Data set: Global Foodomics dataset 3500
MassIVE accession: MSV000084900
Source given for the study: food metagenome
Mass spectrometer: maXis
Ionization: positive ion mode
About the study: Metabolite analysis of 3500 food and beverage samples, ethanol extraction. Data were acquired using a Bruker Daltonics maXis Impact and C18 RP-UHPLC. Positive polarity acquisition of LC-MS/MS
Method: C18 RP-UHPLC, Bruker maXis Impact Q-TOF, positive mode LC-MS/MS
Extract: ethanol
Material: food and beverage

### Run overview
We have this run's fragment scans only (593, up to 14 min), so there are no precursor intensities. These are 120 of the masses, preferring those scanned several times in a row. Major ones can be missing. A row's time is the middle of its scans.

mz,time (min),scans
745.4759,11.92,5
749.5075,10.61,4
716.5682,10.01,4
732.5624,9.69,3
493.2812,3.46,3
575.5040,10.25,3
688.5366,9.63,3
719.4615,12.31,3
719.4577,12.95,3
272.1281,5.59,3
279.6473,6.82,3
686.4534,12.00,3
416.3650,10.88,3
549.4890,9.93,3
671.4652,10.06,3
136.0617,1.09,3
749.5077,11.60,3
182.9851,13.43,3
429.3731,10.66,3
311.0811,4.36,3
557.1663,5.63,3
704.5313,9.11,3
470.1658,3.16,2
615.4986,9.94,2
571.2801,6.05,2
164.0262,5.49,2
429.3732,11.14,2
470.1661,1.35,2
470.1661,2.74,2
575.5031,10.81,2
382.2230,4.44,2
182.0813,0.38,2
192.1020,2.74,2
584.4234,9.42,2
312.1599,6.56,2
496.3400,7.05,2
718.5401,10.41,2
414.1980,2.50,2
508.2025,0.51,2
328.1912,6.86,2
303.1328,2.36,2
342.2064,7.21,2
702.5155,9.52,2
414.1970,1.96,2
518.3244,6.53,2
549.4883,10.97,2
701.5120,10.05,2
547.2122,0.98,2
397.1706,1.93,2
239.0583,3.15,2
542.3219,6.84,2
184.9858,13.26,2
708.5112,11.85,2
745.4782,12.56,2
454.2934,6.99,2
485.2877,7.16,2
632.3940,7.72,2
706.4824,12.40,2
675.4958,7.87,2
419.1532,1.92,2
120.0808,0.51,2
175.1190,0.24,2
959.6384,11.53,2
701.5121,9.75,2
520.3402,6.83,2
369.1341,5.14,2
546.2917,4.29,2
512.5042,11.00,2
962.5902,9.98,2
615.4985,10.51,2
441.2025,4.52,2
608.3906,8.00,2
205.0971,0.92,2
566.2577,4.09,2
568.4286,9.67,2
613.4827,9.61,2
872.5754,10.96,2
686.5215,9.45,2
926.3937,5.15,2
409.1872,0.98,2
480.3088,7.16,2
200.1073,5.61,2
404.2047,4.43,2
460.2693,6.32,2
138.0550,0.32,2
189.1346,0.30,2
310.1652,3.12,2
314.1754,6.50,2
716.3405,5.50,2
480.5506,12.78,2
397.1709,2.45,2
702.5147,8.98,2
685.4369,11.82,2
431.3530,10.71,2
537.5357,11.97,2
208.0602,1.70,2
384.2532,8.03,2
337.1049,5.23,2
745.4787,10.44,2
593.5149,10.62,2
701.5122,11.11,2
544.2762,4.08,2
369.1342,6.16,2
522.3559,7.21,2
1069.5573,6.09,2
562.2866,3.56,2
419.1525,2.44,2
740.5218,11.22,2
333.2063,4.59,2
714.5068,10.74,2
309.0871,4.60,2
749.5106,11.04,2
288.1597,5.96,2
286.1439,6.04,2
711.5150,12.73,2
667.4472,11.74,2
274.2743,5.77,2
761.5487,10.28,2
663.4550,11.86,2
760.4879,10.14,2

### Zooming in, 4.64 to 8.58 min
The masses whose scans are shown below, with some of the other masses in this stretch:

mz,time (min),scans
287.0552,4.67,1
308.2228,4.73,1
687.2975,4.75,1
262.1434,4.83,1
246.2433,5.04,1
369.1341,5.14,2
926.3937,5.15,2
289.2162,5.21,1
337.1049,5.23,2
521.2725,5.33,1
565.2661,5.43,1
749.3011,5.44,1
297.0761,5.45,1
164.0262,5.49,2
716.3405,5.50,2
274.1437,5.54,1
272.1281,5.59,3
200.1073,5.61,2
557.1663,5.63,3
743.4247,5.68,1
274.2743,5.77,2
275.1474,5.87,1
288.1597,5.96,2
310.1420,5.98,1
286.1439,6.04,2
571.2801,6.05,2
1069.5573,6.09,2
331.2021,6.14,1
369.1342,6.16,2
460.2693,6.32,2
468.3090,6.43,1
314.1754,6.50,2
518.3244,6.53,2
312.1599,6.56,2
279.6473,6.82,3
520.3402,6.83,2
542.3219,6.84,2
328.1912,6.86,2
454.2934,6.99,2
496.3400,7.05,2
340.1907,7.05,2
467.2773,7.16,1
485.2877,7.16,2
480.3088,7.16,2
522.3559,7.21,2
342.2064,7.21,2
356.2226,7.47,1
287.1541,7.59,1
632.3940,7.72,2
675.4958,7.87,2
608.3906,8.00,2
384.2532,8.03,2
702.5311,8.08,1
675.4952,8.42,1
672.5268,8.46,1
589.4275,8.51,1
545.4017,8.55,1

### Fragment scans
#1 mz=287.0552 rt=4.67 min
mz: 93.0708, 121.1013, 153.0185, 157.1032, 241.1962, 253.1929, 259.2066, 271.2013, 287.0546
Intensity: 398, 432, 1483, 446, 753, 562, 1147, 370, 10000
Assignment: Composition C15H11O6+; not identified further.

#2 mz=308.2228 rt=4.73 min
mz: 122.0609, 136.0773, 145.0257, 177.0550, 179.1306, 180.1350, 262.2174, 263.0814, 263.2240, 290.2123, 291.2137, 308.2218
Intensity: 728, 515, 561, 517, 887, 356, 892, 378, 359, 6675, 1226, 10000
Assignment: Likely formula C18H29NO3 ([M+H]+, ion C18H30NO3+). Likely class: Pyridines and derivatives.
Assigned peaks: 308.2218 C18H30NO3+ precursor; 290.2123 C18H28NO2+ loss of H2O; 262.2174 C17H28NO+ loss of CH2O2; 179.1306 C11H17NO+•; 122.0609 C7H8NO+ loss of C11H22O2

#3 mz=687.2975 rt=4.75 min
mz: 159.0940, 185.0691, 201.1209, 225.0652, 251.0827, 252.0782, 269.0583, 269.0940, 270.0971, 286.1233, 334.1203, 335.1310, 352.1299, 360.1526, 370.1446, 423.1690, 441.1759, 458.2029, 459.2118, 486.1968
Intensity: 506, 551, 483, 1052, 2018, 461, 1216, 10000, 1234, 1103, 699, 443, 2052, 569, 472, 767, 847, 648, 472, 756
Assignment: Formula candidates: C40H45N2NaO5P+, score 0.14.

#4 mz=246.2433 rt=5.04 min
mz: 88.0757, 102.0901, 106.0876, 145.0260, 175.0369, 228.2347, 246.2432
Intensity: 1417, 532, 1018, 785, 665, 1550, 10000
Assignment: Composition C14H32NO2+; not identified further. A better scan would help confirm this.

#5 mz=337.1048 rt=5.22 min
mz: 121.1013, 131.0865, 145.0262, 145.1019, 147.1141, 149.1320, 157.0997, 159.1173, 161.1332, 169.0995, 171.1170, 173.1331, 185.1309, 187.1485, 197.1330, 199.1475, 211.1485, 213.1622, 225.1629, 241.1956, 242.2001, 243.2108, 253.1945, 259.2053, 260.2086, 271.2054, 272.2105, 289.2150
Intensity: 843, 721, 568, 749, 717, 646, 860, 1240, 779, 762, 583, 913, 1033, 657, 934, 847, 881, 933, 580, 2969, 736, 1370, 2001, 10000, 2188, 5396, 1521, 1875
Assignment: Composition C18H18NaO5+; not identified further. This ion alone may not settle the call. Some main peaks are unassigned, so the spectrum may be mixed.

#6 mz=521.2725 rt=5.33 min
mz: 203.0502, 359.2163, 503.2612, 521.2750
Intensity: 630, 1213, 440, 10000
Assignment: Ion formula probably C26H42NaO9+.

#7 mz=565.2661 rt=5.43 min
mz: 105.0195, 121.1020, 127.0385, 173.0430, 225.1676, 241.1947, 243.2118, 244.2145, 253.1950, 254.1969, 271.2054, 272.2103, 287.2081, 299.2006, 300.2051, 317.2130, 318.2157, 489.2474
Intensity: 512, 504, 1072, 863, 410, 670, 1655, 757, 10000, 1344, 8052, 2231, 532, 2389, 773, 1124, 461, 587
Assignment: Ion formula probably C29H41O11+.
Assigned peaks: 489.2474 C27H37O8+ loss of C2H4O3; 299.2006 C20H27O2+; 271.2054 C19H27O+; 253.1950 C19H25+; 243.2118 C18H27+; 241.1947 C18H25+; 127.0385 C6H7O3+; 121.1020 C9H13+

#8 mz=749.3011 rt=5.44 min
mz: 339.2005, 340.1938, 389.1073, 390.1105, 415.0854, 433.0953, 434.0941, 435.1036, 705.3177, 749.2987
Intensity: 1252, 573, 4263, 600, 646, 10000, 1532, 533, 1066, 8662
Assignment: Likely formula C35H50O16 ([M+Na]+, ion C35H50NaO16+). Likely class: Prenol lipids.
Assigned peaks: 749.2987 C35H50NaO16+ precursor; 433.0953 C15H22NaO13+; 415.0854 C15H20NaO12+; 389.1073 C16H21O11+; 339.2005 C15H31O8+

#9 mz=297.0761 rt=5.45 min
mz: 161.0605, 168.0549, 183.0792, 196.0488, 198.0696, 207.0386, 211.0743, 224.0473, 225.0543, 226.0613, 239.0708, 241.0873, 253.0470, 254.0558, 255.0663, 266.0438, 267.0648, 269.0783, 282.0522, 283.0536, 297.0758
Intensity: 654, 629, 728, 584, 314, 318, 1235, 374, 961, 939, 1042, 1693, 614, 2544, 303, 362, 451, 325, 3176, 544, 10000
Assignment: Ion formula probably C17H13O5+. This ion alone may not settle the call.

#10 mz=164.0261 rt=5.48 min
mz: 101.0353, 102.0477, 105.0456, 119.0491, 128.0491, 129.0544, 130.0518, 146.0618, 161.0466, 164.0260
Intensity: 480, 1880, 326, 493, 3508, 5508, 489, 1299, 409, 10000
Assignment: Ion formula probably C9H7ClN+.

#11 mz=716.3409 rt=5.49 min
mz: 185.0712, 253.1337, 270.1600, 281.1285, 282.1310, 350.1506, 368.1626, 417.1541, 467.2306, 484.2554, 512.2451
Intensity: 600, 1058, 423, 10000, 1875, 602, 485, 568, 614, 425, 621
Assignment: Ion formula probably C37H46N7O8+. This ion alone may not settle the call.
Assigned peaks: 484.2554 C25H34N5O5+; 417.1541 C22H25O8+; 368.1626 C21H18N7+; 350.1506 C20H20N3O3+; 281.1285 C17H17N2O2+; 270.1600 C16H20N3O+; 253.1337 C16H17N2O+; 185.0712 C11H9N2O+

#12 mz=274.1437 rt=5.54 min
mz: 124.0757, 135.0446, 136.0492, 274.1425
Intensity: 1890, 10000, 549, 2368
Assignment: [M+H]+ of C16H19NO3, probably Piperamide-C5:1, O=C(C=CCCc1ccc2c(c1)OCO2)N1CCCC1.
Assigned peaks: 274.1425 C16H20NO3+ precursor; 135.0446 C8H7O2+ methylenedioxybenzyl or methoxybenzoyl; 124.0757 C7H10NO+ (*C=CC(=O)N1CCCC1)
Ranked candidates for C16H19NO3 [M+H]+: Piperamide-C5:1, O=C(C=CCCc1ccc2c(c1)OCO2)N1CCCC1, p=0.71; something else, p=0.29

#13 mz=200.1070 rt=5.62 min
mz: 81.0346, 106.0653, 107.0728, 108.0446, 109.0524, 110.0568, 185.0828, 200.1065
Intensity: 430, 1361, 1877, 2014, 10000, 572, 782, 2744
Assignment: Tentatively 3-(4-methylanilino)phenol, Cc1ccc(Nc2cccc(O)c2)cc1 or a related isomer (C13H13NO, [M+H]+).
Assigned peaks: 200.1065 C13H14NO+ precursor; 109.0524 C6H7NO+•; 108.0446 C6H6NO+ loss of C7H8; 107.0728 C7H9N+•; 106.0653 C7H8N+ loss of C6H6O

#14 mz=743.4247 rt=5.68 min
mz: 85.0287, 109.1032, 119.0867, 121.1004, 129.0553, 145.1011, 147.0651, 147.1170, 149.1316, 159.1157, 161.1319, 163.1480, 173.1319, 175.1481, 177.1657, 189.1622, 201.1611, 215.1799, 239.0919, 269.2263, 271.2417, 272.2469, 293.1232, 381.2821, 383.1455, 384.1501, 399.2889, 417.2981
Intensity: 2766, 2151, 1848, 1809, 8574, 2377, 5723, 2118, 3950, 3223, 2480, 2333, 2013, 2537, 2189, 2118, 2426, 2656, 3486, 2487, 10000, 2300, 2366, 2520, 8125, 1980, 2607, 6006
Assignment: Likely formula C38H62O14 ([M+H]+, ion C38H63O14+).
Assigned peaks: 399.2889 C26H39O3+; 293.1232 C12H21O8+; 271.2417 C20H31+; 269.2263 C20H29+; 239.0919 C12H15O5+; 215.1799 C16H23+; 175.1481 C13H19+; 173.1319 C13H17+; 163.1480 C12H19+; 161.1319 C12H17+; 149.1316 C11H17+; 147.1170 C11H15+; 147.0651 C6H11O4+; 145.1011 C11H13+; 129.0553 C6H9O3+; 121.1004 C9H13+; 85.0287 C4H5O2+

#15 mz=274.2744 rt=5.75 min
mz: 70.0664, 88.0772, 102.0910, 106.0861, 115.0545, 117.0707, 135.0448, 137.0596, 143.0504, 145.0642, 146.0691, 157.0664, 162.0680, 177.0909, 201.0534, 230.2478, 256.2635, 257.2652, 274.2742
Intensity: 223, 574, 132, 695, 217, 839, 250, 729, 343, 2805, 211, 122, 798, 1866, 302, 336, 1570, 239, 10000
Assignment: Composition C16H36NO2+; not identified further.

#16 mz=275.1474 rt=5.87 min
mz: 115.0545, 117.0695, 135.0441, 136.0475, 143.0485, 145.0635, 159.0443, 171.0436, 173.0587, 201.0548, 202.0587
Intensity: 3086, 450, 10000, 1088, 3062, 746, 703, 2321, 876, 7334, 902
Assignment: Composition C16H20NO3+; not identified further. Likely class: Benzodioxoles. The selected precursor is its M+1 isotope peak.

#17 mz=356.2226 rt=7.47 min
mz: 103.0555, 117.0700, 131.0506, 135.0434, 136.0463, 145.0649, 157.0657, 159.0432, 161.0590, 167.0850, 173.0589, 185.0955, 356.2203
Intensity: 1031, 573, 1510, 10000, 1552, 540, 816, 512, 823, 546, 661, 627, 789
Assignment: Composition C22H30NO3+; not identified further. A better scan would help confirm this.
Assigned peaks: 356.2203 C22H30NO3+ precursor; 185.0955 C13H13O+ loss of C9H17NO2; 173.0589 C11H9O2+ loss of C11H21NO; 167.0850 C13H11+ loss of C9H19NO3; 161.0590 C10H9O2+ loss of C12H21NO; 159.0432 C10H7O2+ loss of C12H23NO; 157.0657 C11H9O+ loss of C11H21NO2; 145.0649 C10H9O+; 135.0434 C8H7O2+; 117.0700 C9H9+

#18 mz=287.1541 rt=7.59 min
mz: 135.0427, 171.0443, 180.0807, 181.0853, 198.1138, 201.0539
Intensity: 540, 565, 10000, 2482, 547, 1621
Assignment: Formula candidates: C20H19N2+, score 0.16.

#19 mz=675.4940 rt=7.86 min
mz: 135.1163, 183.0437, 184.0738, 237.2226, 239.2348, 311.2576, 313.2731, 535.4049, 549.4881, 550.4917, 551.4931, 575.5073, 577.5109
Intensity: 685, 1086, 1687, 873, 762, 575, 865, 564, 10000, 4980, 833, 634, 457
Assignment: Tentatively CCCCCCCCCC=CCCCCCCCC(=O)OC(COC(=O)CCCCCCCCCCCC)COP(=O)(O)OCC or a related isomer (C37H71O8P, [M+H]+).
Assigned peaks: 549.4881 C35H65O4+ loss of C2H7O4P; 313.2731 C19H37O3+; 311.2576 C19H35O3+; 183.0437 C12H7O2+; 135.1163 C10H15+

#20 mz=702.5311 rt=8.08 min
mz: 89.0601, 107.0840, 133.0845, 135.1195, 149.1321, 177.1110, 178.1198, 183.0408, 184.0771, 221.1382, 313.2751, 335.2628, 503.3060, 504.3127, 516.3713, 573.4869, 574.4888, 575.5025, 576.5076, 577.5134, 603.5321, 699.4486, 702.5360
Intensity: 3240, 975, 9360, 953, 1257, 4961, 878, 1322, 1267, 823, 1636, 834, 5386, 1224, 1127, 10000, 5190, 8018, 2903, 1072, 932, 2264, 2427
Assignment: Neutral losses: C5H7NO3 to 573.4869. Low-mass fragments fit 149.1321 C11H17+, 89.0601 C4H9O2+.

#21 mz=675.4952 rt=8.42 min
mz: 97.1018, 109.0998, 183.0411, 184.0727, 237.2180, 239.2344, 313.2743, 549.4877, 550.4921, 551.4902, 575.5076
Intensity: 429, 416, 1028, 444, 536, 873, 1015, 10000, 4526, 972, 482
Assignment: Likely formula C37H71O8P ([M+H]+, ion C37H72O8P+). Likely class: Glycerophospholipids. A better scan would help confirm this.
Assigned peaks: 549.4877 C35H65O4+ loss of C2H7O4P; 313.2743 C19H37O3+; 183.0411 C5H12O5P+; 97.1018 C7H13+

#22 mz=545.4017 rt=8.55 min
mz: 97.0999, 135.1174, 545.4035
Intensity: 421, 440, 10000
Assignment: Likely formula C28H58O8 ([M+Na]+, ion C28H58NaO8+). This ion alone may not settle the call.
Assigned peaks: 545.4035 C28H58NaO8+ precursor; 135.1174 C10H15+

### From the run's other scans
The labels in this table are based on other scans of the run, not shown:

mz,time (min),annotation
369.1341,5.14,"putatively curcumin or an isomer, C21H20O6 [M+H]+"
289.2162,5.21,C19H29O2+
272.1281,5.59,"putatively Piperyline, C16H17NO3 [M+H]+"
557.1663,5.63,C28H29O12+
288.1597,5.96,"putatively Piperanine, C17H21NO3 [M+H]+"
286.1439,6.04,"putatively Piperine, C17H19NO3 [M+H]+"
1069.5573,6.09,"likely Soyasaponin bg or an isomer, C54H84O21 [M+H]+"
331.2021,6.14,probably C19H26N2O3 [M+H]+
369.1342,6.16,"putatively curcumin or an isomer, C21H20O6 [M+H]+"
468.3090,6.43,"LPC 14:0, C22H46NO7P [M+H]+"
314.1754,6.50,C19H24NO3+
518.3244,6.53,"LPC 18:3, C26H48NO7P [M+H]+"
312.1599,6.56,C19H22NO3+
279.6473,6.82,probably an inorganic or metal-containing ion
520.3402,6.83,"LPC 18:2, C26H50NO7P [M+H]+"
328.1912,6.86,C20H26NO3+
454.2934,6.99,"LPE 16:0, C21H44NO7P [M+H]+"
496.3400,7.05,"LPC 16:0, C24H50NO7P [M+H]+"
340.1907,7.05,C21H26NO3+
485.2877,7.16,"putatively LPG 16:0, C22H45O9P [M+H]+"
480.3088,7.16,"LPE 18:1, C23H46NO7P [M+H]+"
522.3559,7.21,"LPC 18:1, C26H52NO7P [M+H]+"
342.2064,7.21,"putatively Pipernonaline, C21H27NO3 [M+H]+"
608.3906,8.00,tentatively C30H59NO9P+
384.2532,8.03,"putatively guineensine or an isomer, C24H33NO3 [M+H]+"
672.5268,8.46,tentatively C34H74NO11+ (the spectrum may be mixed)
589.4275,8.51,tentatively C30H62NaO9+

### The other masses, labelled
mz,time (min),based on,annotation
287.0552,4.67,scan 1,probably C15H11O6+
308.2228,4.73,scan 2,probably C18H29NO3 [M+H]+
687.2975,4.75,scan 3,not assigned
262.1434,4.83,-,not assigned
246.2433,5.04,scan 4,probably C14H32NO2+
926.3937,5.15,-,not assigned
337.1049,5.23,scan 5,probably C18H18NaO5+ (the spectrum may be mixed)
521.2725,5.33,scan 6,tentatively C26H42NaO9+
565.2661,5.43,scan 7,tentatively C29H41O11+
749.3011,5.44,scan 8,probably C35H50O16 [M+Na]+
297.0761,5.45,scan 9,tentatively C17H13O5+
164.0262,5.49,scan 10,tentatively C9H7ClN+
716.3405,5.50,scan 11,tentatively C37H46N7O8+
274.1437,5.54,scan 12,"likely Piperamide-C5:1, C16H19NO3 [M+H]+"
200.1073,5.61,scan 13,"tentatively 3-(4-methylanilino)phenol or an isomer, C13H13NO [M+H]+"
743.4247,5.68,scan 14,probably C38H62O14 [M+H]+
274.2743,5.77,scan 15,probably C16H36NO2+
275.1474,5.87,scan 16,perhaps an isotope peak of C16H20NO3+
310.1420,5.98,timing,probably [M+Na]+ of the molecule that gives 288.1597 (putatively Piperanine)
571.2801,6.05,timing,probably [2M+H]+ of the molecule that gives 286.1439 (putatively Piperine)
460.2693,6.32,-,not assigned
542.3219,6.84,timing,probably [M+Na]+ of the molecule that gives 520.3402 (LPC 18:2)
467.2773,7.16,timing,probably [M+H-H2O]+ of the molecule that gives 485.2877 (putatively LPG 16:0)
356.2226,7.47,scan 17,probably C22H30NO3+
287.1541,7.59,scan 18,not assigned
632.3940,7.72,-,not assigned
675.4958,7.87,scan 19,"tentatively CCCCCCCCCC=CCCCCCCCC(=O)OC(COC(=O)CCCCCCCCCCCC)COP(=O)(O)OCC or an isomer, C37H71O8P [M+H]+"
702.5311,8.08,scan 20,not assigned
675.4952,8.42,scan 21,probably C37H71O8P [M+H]+
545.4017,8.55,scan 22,probably C28H58O8 [M+Na]+

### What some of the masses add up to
- At 5.96 min, 2 masses probably come from one molecule, putatively Piperanine (C17H21NO3): 288.1597 [M+H]+ and 310.1420 [M+Na]+.
- At 6.04 min, 2 masses probably come from one molecule, putatively Piperine (C17H19NO3): 286.1439 [M+H]+ and 571.2801 [2M+H]+.
- At 6.83 min, 2 masses probably come from one molecule, LPC 18:2 (C26H50NO7P): 520.3402 [M+H]+ and 542.3219 [M+Na]+.
- At 7.16 min, 2 masses probably come from one molecule, putatively LPG 16:0 (C22H45O9P): 485.2877 [M+H]+ and 467.2773 [M+H-H2O]+.